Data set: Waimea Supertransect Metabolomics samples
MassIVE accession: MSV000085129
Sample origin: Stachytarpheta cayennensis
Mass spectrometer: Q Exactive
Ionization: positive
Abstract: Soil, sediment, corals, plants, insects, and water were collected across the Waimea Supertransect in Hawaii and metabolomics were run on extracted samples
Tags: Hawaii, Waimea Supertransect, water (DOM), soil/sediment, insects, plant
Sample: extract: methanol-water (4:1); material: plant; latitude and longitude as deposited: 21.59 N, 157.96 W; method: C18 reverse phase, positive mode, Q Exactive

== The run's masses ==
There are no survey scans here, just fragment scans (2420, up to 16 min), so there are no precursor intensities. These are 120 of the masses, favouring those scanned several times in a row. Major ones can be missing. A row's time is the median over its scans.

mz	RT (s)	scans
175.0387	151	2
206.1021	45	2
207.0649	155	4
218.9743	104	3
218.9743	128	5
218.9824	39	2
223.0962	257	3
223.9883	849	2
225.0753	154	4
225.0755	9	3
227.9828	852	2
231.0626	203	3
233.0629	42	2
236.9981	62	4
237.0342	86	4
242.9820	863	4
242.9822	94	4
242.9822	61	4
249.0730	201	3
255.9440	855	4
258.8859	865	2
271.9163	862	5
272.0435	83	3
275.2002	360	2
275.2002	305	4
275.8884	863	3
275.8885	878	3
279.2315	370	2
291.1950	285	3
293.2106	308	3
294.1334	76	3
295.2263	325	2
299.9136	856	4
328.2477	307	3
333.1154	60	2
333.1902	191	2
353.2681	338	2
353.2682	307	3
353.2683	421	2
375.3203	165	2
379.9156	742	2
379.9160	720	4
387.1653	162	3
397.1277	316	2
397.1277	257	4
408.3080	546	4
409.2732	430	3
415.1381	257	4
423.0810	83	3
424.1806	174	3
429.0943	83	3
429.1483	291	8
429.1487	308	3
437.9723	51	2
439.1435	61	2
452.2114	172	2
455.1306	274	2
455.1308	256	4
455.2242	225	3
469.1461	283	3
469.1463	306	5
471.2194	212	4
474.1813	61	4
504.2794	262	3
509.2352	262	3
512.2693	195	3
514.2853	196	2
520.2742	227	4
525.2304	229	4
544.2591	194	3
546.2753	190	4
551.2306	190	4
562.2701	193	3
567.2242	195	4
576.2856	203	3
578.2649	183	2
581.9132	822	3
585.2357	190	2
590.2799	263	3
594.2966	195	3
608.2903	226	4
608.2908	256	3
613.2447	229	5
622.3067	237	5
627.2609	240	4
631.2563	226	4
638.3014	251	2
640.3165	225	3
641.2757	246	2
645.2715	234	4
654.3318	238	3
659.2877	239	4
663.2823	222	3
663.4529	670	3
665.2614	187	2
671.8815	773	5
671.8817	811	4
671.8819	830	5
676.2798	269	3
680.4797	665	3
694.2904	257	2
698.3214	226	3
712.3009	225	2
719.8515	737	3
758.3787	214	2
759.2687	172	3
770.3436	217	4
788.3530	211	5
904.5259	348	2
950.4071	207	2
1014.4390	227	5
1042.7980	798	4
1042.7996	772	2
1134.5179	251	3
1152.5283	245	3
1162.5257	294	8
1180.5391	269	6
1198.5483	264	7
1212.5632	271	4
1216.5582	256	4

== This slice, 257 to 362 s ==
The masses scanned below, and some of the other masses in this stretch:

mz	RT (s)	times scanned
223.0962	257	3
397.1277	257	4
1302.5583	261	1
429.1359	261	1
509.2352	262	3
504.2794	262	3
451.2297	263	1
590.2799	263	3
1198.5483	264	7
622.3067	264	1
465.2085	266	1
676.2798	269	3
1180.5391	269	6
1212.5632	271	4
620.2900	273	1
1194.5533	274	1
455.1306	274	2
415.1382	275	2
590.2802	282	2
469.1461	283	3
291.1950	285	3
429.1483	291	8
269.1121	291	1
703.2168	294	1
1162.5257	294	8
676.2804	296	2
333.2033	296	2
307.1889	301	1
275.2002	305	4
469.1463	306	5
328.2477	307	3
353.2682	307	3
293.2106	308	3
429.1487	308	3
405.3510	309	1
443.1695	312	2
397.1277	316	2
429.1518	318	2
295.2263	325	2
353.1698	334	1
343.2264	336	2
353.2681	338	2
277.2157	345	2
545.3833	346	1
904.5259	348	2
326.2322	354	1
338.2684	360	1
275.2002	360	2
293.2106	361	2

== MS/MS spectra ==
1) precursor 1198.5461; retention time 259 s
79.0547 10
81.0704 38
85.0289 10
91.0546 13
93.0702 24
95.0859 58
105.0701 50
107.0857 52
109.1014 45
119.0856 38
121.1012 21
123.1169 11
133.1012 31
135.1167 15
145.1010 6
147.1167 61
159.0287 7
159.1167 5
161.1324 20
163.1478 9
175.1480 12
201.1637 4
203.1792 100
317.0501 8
Low-mass fragments fit 163.1478 C12H19+, 161.1324 C12H17+, 159.1167 C12H15+, 159.0287 C6H7O5+, 147.1167 C11H15+, 145.1010 C11H13+, 135.1167 C10H15+, 133.1012 C10H13+, 123.1169 C9H15+, 121.1012 C9H13+, 119.0856 C9H11+, 109.1014 C8H13+, 107.0857 C8H11+, 105.0701 C8H9+, 95.0859 C7H11+, 93.0702 C7H9+, 91.0546 C7H7+, 85.0289 C4H5O2+, 81.0704 C6H9+, 79.0547 C6H7+. Formula: undetermined. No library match.

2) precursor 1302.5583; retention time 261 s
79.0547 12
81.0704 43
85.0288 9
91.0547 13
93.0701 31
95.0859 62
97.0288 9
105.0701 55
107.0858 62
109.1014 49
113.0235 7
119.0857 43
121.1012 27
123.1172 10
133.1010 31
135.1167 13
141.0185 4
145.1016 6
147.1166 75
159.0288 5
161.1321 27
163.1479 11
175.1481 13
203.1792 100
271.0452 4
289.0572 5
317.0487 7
Low-mass fragments fit 163.1479 C12H19+, 159.0288 C6H7O5+, 147.1166 C11H15+, 145.1016 C11H13+, 135.1167 C10H15+, 133.1010 C10H13+, 123.1172 C9H15+, 121.1012 C9H13+, 119.0857 C9H11+, 113.0235 C5H5O3+, 109.1014 C8H13+, 107.0858 C8H11+, 105.0701 C8H9+, 97.0288 C5H5O2+, 95.0859 C7H11+, 93.0701 C7H9+, 91.0547 C7H7+, 85.0288 C4H5O2+, 81.0704 C6H9+, 79.0547 C6H7+. Formula: undetermined. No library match.

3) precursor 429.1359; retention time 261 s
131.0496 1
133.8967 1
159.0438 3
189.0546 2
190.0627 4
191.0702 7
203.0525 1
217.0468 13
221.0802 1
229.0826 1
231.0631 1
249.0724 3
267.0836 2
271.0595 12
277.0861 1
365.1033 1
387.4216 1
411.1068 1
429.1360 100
Best ion formula, uncertain: C17H26NaO11+.
Candidates for C17H26O11 [M+Na]+, with the chance of each: Ipolamiide, COC(=O)C1=COC(OC2OC(CO)C(O)C(O)C2O)C2C(C)(O)CCC12O, p=0.38 | Shanzhiside methyl ester, COC(=O)C1=COC(OC2OC(CO)C(O)C(O)C2O)C2C1C(O)CC2(C)O, p=0.03 | not listed, p=0.59
Assigned peaks: 131.0496 = C9H7O+ | 159.0438 = C10H7O2+ | 189.0546 = C11H9O3+ | 190.0627 = C11H10O3+• | 191.0702 = C11H11O3+ | 203.0525 = C6H12NaO6+ | 217.0468 = C10H10NaO4+ | 221.0802 = C12H13O4+ | 231.0631 = C11H12NaO4+ | 267.0836 = C11H16NaO6+ | 271.0595 = C15H11O5+ | 429.1360 = C17H26NaO11+ precursor

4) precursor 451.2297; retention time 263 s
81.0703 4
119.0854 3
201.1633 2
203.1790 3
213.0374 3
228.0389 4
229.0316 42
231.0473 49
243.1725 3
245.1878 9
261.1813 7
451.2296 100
Ion C22H36NaO8+, likely [M+Na]+ of C22H36O8; structure open.
Assigned peaks: 81.0703 = C6H9+ | 119.0854 = C9H11+ | 201.1633 = C15H21+ | 203.1790 = C15H23+ | 213.0374 = C7H10NaO6+ | 229.0316 = C7H10NaO7+ | 231.0473 = C7H12NaO7+ | 243.1725 = C15H24NaO+ | 245.1878 = C15H26NaO+ | 451.2296 = C22H36NaO8+ precursor

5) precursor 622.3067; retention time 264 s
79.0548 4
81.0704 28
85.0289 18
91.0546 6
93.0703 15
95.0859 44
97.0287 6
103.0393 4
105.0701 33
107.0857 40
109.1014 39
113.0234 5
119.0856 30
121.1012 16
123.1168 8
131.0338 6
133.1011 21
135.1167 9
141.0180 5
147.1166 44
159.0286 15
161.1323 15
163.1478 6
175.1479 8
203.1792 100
Best ion formula, uncertain: C28H48NO14+.
Assigned peaks: 79.0548 = C6H7+ | 81.0704 = C6H9+ | 85.0289 = C4H5O2+ | 91.0546 = C7H7+ | 93.0703 = C7H9+ | 95.0859 = C7H11+ | 97.0287 = C5H5O2+ | 103.0393 = C4H7O3+ | 105.0701 = C8H9+ | 107.0857 = C8H11+ | 109.1014 = C8H13+ | 113.0234 = C5H5O3+ | 119.0856 = C9H11+ | 121.1012 = C9H13+ | 123.1168 = C9H15+ | 131.0338 = C5H7O4+ | 133.1011 = C10H13+ | 135.1167 = C10H15+ | 141.0180 = C6H5O4+ | 147.1166 = C11H15+ | 159.0286 = C6H7O5+ | 161.1323 = C12H17+ | 163.1478 = C12H19+ | 175.1479 = C13H19+ | 203.1792 = C15H23+

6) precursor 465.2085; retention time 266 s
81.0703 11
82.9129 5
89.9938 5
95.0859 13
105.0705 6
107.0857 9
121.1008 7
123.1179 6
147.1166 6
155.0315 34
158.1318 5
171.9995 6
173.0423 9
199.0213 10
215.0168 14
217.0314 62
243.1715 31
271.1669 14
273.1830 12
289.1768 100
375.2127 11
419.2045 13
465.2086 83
Ion C22H34NaO9+, likely [M+Na]+ of C22H34O9; structure open.
Assigned peaks: 81.0703 = C6H9+ | 95.0859 = C7H11+ | 105.0705 = C8H9+ | 107.0857 = C8H11+ | 121.1008 = C9H13+ | 123.1179 = C9H15+ | 147.1166 = C11H15+ | 155.0315 = C5H8NaO4+ | 173.0423 = C5H10NaO5+ | 199.0213 = C6H8NaO6+ | 215.0168 = C6H8NaO7+ | 217.0314 = C6H10NaO7+ | 243.1715 = C15H24NaO+ | 271.1669 = C16H24NaO2+ | 273.1830 = C16H26NaO2+ | 289.1768 = C16H26NaO3+ | 419.2045 = C21H32NaO7+ (CH2O2 lost) | 465.2086 = C22H34NaO9+ precursor

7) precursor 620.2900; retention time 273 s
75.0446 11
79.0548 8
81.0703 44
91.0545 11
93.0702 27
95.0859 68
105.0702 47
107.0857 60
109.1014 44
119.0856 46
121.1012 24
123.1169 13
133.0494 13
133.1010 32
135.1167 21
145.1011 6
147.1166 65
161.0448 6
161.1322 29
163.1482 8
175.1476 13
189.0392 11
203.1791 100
Best ion formula, uncertain: C28H46NO14+.
Assigned peaks: 75.0446 = C3H7O2+ | 79.0548 = C6H7+ | 81.0703 = C6H9+ | 91.0545 = C7H7+ | 93.0702 = C7H9+ | 95.0859 = C7H11+ | 105.0702 = C8H9+ | 107.0857 = C8H11+ | 109.1014 = C8H13+ | 119.0856 = C9H11+ | 121.1012 = C9H13+ | 123.1169 = C9H15+ | 133.0494 = C5H9O4+ | 133.1010 = C10H13+ | 135.1167 = C10H15+ | 145.1011 = C11H13+ | 147.1166 = C11H15+ | 161.0448 = C6H9O5+ | 161.1322 = C12H17+ | 163.1482 = C12H19+ | 175.1476 = C13H19+ | 189.0392 = C7H9O6+ | 203.1791 = C15H23+

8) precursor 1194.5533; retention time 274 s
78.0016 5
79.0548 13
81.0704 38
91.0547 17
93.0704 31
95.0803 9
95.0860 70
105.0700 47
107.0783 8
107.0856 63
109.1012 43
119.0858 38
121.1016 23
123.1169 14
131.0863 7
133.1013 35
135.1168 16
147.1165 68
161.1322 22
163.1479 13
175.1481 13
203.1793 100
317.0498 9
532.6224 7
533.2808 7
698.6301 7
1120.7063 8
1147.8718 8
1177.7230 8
Low-mass fragments fit 163.1479 C12H19+, 161.1322 C12H17+, 147.1165 C11H15+, 135.1168 C10H15+, 133.1013 C10H13+, 123.1169 C9H15+, 121.1016 C9H13+, 119.0858 C9H11+, 109.1012 C8H13+, 107.0856 C8H11+, 105.0700 C8H9+, 95.0860 C7H11+, 93.0704 C7H9+, 91.0547 C7H7+, 81.0704 C6H9+, 79.0548 C6H7+. Formula: undetermined. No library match.

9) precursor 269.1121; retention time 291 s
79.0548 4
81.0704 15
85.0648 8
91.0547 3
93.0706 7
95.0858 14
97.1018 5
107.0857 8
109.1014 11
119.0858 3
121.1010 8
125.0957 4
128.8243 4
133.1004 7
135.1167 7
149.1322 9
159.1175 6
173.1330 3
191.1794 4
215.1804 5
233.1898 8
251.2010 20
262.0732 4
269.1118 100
Low-mass fragments fit 125.0957 C8H13O+, 109.1014 C8H13+, 107.0857 C8H11+, 95.0858 C7H11+, 91.0547 C7H7+, 85.0648 C5H9O+, 81.0704 C6H9+, 79.0548 C6H7+. Formula: undetermined. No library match.

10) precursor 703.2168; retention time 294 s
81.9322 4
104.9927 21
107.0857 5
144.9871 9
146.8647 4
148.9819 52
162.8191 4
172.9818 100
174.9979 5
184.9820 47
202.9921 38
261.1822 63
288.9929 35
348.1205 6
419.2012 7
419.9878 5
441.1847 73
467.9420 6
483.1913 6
Low-mass fragments fit 107.0857 C8H11+. Formula: undetermined. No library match.

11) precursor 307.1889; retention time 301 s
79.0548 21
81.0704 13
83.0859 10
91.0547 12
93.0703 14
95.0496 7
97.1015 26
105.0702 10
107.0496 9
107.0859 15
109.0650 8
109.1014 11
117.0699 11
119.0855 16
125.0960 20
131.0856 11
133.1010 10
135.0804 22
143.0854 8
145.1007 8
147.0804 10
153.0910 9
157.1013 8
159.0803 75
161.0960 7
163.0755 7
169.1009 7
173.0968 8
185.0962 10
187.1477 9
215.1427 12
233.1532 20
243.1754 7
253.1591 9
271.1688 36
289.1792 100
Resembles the [M+H-H2O]+ spectrum of 8-{5-[(3E)-2-(acetyloxy)pent-3-en-1-yl]-1-hydroxy-4-oxocyclopent-2-en-1-yl}octanoic acid (CC=CC(CC1C(=O)C=CC1(O)CCCCCCCC(=O)O)OC(C)=O, m/z 349.2010); the precursor differs by -C2H2O. That gives C18H27O4+. The scaffold is a hypothesis.
Assigned peaks: 79.0548 = C6H7+ | 81.0704 = C6H9+ | 83.0859 = C6H11+ | 91.0547 = C7H7+ | 93.0703 = C7H9+ | 97.1015 = C7H13+ | 105.0702 = C8H9+ | 107.0496 = C7H7O+ | 107.0859 = C8H11+ | 117.0699 = C9H9+ | 119.0855 = C9H11+ | 131.0856 = C10H11+ | 133.1010 = C10H13+ | 143.0854 = C11H11+ | 145.1007 = C11H13+ | 147.0804 = C10H11O+ | 157.1013 = C12H13+ | 159.0803 = C11H11O+ | 161.0960 = C11H13O+ | 173.0968 = C12H13O+ | 243.1754 = C17H23O+ (CH2O2 + H2O lost) | 253.1591 = C18H21O+ (3 H2O lost) | 271.1688 = C18H23O2+ (2 H2O lost) | 289.1792 = C18H25O3+ (H2O lost)

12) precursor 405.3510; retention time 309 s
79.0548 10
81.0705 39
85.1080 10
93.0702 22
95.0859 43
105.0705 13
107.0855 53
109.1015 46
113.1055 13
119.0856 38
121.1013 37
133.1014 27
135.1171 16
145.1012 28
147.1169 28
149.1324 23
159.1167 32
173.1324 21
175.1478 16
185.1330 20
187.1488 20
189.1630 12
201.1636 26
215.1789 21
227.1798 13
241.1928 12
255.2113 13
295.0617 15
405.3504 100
Ion formula C30H45+; adduct and structure open.
Candidates for C30H48O2 [M+H-2H2O]+, with the chance of each: Ganodermadiol, CC(=CCCC(C)C1CCC2(C)C3=CCC4C(C)(CCC(O)C4(C)C)C3=CCC12C)CO, p=0.11 | not listed, p=0.89
Assigned peaks: 79.0548 = C6H7+ | 81.0705 = C6H9+ | 93.0702 = C7H9+ | 95.0859 = C7H11+ | 105.0705 = C8H9+ | 107.0855 = C8H11+ | 109.1015 = C8H13+ | 119.0856 = C9H11+ | 121.1013 = C9H13+ | 133.1014 = C10H13+ | 135.1171 = C10H15+ | 145.1012 = C11H13+ | 147.1169 = C11H15+ | 149.1324 = C11H17+ | 159.1167 = C12H15+ | 173.1324 = C13H17+ | 175.1478 = C13H19+ | 185.1330 = C14H17+ | 187.1488 = C14H19+ | 189.1630 = C14H21+ | 201.1636 = C15H21+ | 215.1789 = C16H23+ | 227.1798 = C17H23+ | 255.2113 = C19H27+ | 405.3504 = C30H45+ precursor

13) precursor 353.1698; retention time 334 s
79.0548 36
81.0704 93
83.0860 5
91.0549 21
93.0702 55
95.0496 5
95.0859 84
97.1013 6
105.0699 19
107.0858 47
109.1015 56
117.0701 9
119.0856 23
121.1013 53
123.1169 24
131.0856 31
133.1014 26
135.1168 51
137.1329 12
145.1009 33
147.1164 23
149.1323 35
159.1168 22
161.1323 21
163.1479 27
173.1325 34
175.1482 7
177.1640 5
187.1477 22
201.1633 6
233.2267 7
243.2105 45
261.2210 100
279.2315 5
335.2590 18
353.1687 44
Low-mass fragments fit 173.1325 C13H17+, 163.1479 C12H19+, 161.1323 C12H17+, 159.1168 C12H15+, 149.1323 C11H17+, 145.1009 C11H13+, 137.1329 C10H17+, 135.1168 C10H15+, 133.1014 C10H13+, 131.0856 C10H11+, 123.1169 C9H15+, 121.1013 C9H13+, 119.0856 C9H11+, 117.0701 C9H9+, 109.1015 C8H13+, 107.0858 C8H11+, 105.0699 C8H9+, 97.1013 C7H13+, 95.0859 C7H11+, 95.0496 C6H7O+, 93.0702 C7H9+, 83.0860 C6H11+, 81.0704 C6H9+, 79.0548 C6H7+. Formula: undetermined. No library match.

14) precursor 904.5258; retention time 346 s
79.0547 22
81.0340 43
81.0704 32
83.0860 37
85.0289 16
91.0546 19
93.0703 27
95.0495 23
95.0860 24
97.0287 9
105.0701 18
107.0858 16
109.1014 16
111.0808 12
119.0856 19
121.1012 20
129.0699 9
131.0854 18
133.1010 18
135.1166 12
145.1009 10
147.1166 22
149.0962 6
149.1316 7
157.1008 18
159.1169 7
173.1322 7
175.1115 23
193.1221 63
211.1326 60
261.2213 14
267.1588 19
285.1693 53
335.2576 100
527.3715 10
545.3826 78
Ion C45H78NO17+, likely [M+NH4]+ of C45H74O17; structure open.
Assigned peaks: 79.0547 = C6H7+ | 81.0340 = C5H5O+ | 81.0704 = C6H9+ | 83.0860 = C6H11+ | 85.0289 = C4H5O2+ | 91.0546 = C7H7+ | 93.0703 = C7H9+ | 95.0495 = C6H7O+ | 95.0860 = C7H11+ | 97.0287 = C5H5O2+ | 105.0701 = C8H9+ | 107.0858 = C8H11+ | 109.1014 = C8H13+ | 111.0808 = C7H11O+ | 119.0856 = C9H11+ | 121.1012 = C9H13+ | 129.0699 = C10H9+ | 131.0854 = C10H11+ | 133.1010 = C10H13+ | 135.1166 = C10H15+ | 145.1009 = C11H13+ | 147.1166 = C11H15+ | 149.0962 = C10H13O+ | 149.1316 = C11H17+ | 157.1008 = C12H13+ | 159.1169 = C12H15+ | 173.1322 = C13H17+ | 175.1115 = C12H15O+ | 193.1221 = C12H17O2+ | 211.1326 = C12H19O3+ | 261.2213 = C18H29O+ | 267.1588 = C15H23O4+ | 285.1693 = C15H25O5+ | 335.2576 = C21H35O3+ | 545.3826 = C33H53O6+

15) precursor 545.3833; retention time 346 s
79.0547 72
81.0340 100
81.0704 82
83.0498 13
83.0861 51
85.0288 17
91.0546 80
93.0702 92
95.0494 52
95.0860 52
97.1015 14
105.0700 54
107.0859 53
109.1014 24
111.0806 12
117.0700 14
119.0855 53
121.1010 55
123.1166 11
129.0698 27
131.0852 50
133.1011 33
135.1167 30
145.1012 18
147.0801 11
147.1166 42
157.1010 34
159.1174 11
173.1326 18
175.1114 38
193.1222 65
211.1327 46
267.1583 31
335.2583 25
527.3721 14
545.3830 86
Ion formula C33H53O6+; adduct and structure open.
Assigned peaks: 79.0547 = C6H7+ | 81.0340 = C5H5O+ | 81.0704 = C6H9+ | 83.0498 = C5H7O+ | 83.0861 = C6H11+ | 85.0288 = C4H5O2+ | 91.0546 = C7H7+ | 93.0702 = C7H9+ | 95.0494 = C6H7O+ | 95.0860 = C7H11+ | 97.1015 = C7H13+ | 105.0700 = C8H9+ | 107.0859 = C8H11+ | 109.1014 = C8H13+ | 111.0806 = C7H11O+ | 117.0700 = C9H9+ | 119.0855 = C9H11+ | 121.1010 = C9H13+ | 123.1166 = C9H15+ | 129.0698 = C10H9+ | 131.0852 = C10H11+ | 133.1011 = C10H13+ | 135.1167 = C10H15+ | 145.1012 = C11H13+ | 147.0801 = C10H11O+ | 147.1166 = C11H15+ | 157.1010 = C12H13+ | 159.1174 = C12H15+ | 173.1326 = C13H17+ | 175.1114 = C12H15O+ | 193.1222 = C12H17O2+ | 211.1327 = C12H19O3+ | 335.2583 = C21H35O3+ | 527.3721 = C33H51O5+ (H2O lost) | 545.3830 = C33H53O6+ precursor

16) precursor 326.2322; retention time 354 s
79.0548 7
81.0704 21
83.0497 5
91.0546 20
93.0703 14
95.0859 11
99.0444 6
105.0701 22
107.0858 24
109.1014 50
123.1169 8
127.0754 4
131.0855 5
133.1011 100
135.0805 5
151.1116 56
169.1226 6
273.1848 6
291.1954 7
Ion formula C18H32NO4+; adduct and structure open.
Assigned peaks: 79.0548 = C6H7+ | 81.0704 = C6H9+ | 83.0497 = C5H7O+ | 91.0546 = C7H7+ | 93.0703 = C7H9+ | 95.0859 = C7H11+ | 99.0444 = C5H7O2+ | 105.0701 = C8H9+ | 107.0858 = C8H11+ | 109.1014 = C8H13+ | 123.1169 = C9H15+ | 127.0754 = C7H11O2+ | 131.0855 = C10H11+ | 133.1011 = C10H13+ | 135.0805 = C9H11O+ | 151.1116 = C10H15O+ | 169.1226 = C10H17O2+ | 273.1848 = C18H25O2+ (2 H2O + NH3 lost) | 291.1954 = C18H27O3+ (H2O + NH3 lost)

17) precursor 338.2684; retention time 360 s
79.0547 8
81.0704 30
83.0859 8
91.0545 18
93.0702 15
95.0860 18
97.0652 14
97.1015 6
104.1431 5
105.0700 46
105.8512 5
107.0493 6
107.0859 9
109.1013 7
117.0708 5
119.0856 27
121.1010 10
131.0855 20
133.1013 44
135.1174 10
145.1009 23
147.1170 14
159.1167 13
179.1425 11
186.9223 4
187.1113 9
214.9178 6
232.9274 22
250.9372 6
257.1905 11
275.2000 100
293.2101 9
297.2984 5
Ion formula C20H36NO3+; adduct and structure open.
Assigned peaks: 79.0547 = C6H7+ | 81.0704 = C6H9+ | 83.0859 = C6H11+ | 91.0545 = C7H7+ | 93.0702 = C7H9+ | 95.0860 = C7H11+ | 97.0652 = C6H9O+ | 97.1015 = C7H13+ | 105.0700 = C8H9+ | 107.0493 = C7H7O+ | 107.0859 = C8H11+ | 109.1013 = C8H13+ | 117.0708 = C9H9+ | 119.0856 = C9H11+ | 121.1010 = C9H13+ | 131.0855 = C10H11+ | 133.1013 = C10H13+ | 135.1174 = C10H15+ | 145.1009 = C11H13+ | 147.1170 = C11H15+ | 159.1167 = C12H15+ | 179.1425 = C12H19O+ | 257.1905 = C18H25O+ | 275.2000 = C18H27O2+

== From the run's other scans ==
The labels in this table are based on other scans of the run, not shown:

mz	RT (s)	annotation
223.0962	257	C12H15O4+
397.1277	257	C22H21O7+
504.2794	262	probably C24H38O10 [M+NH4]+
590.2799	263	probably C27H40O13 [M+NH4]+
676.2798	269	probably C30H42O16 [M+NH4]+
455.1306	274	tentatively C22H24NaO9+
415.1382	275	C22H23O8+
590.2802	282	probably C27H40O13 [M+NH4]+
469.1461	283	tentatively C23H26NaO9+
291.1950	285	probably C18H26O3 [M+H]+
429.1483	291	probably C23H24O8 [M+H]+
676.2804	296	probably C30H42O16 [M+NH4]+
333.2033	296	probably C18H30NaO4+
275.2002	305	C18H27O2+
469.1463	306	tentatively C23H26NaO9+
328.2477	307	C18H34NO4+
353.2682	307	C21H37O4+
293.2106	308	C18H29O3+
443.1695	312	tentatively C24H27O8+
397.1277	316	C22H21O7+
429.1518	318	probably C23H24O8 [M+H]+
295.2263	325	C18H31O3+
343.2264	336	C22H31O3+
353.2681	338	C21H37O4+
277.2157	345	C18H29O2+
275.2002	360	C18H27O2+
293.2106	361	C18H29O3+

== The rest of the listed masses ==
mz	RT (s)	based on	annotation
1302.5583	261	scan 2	unlabelled
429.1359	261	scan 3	tentatively C17H26NaO11+
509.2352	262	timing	probably [M+Na]+ of the molecule that gives 504.2794 (C24H38O10)
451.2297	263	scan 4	probably C22H36O8 [M+Na]+
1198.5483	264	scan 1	unlabelled
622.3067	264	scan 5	tentatively C28H48NO14+
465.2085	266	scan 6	probably C22H34O9 [M+Na]+
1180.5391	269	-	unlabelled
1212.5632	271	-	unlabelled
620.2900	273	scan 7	tentatively C28H46NO14+
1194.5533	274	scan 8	unlabelled
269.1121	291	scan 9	unlabelled
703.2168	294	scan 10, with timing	probably [M+2Na-H]+ of the molecule that gives 676.2804 (C30H42O16)
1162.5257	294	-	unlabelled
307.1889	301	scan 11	C18H27O4+
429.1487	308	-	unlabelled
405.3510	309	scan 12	C30H45+
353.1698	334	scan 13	unlabelled
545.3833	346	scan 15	C33H53O6+
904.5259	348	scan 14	probably C45H74O17 [M+NH4]+
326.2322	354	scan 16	C18H32NO4+
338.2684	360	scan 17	C20H36NO3+

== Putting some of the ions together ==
- At 262 s, 2 masses probably come from one molecule, C24H38O10: 504.2794 [M+NH4]+ and 509.2352 [M+Na]+.
- At 296 s, 2 masses probably come from one molecule, C30H42O16: 676.2804 [M+NH4]+ and 703.2168 [M+2Na-H]+.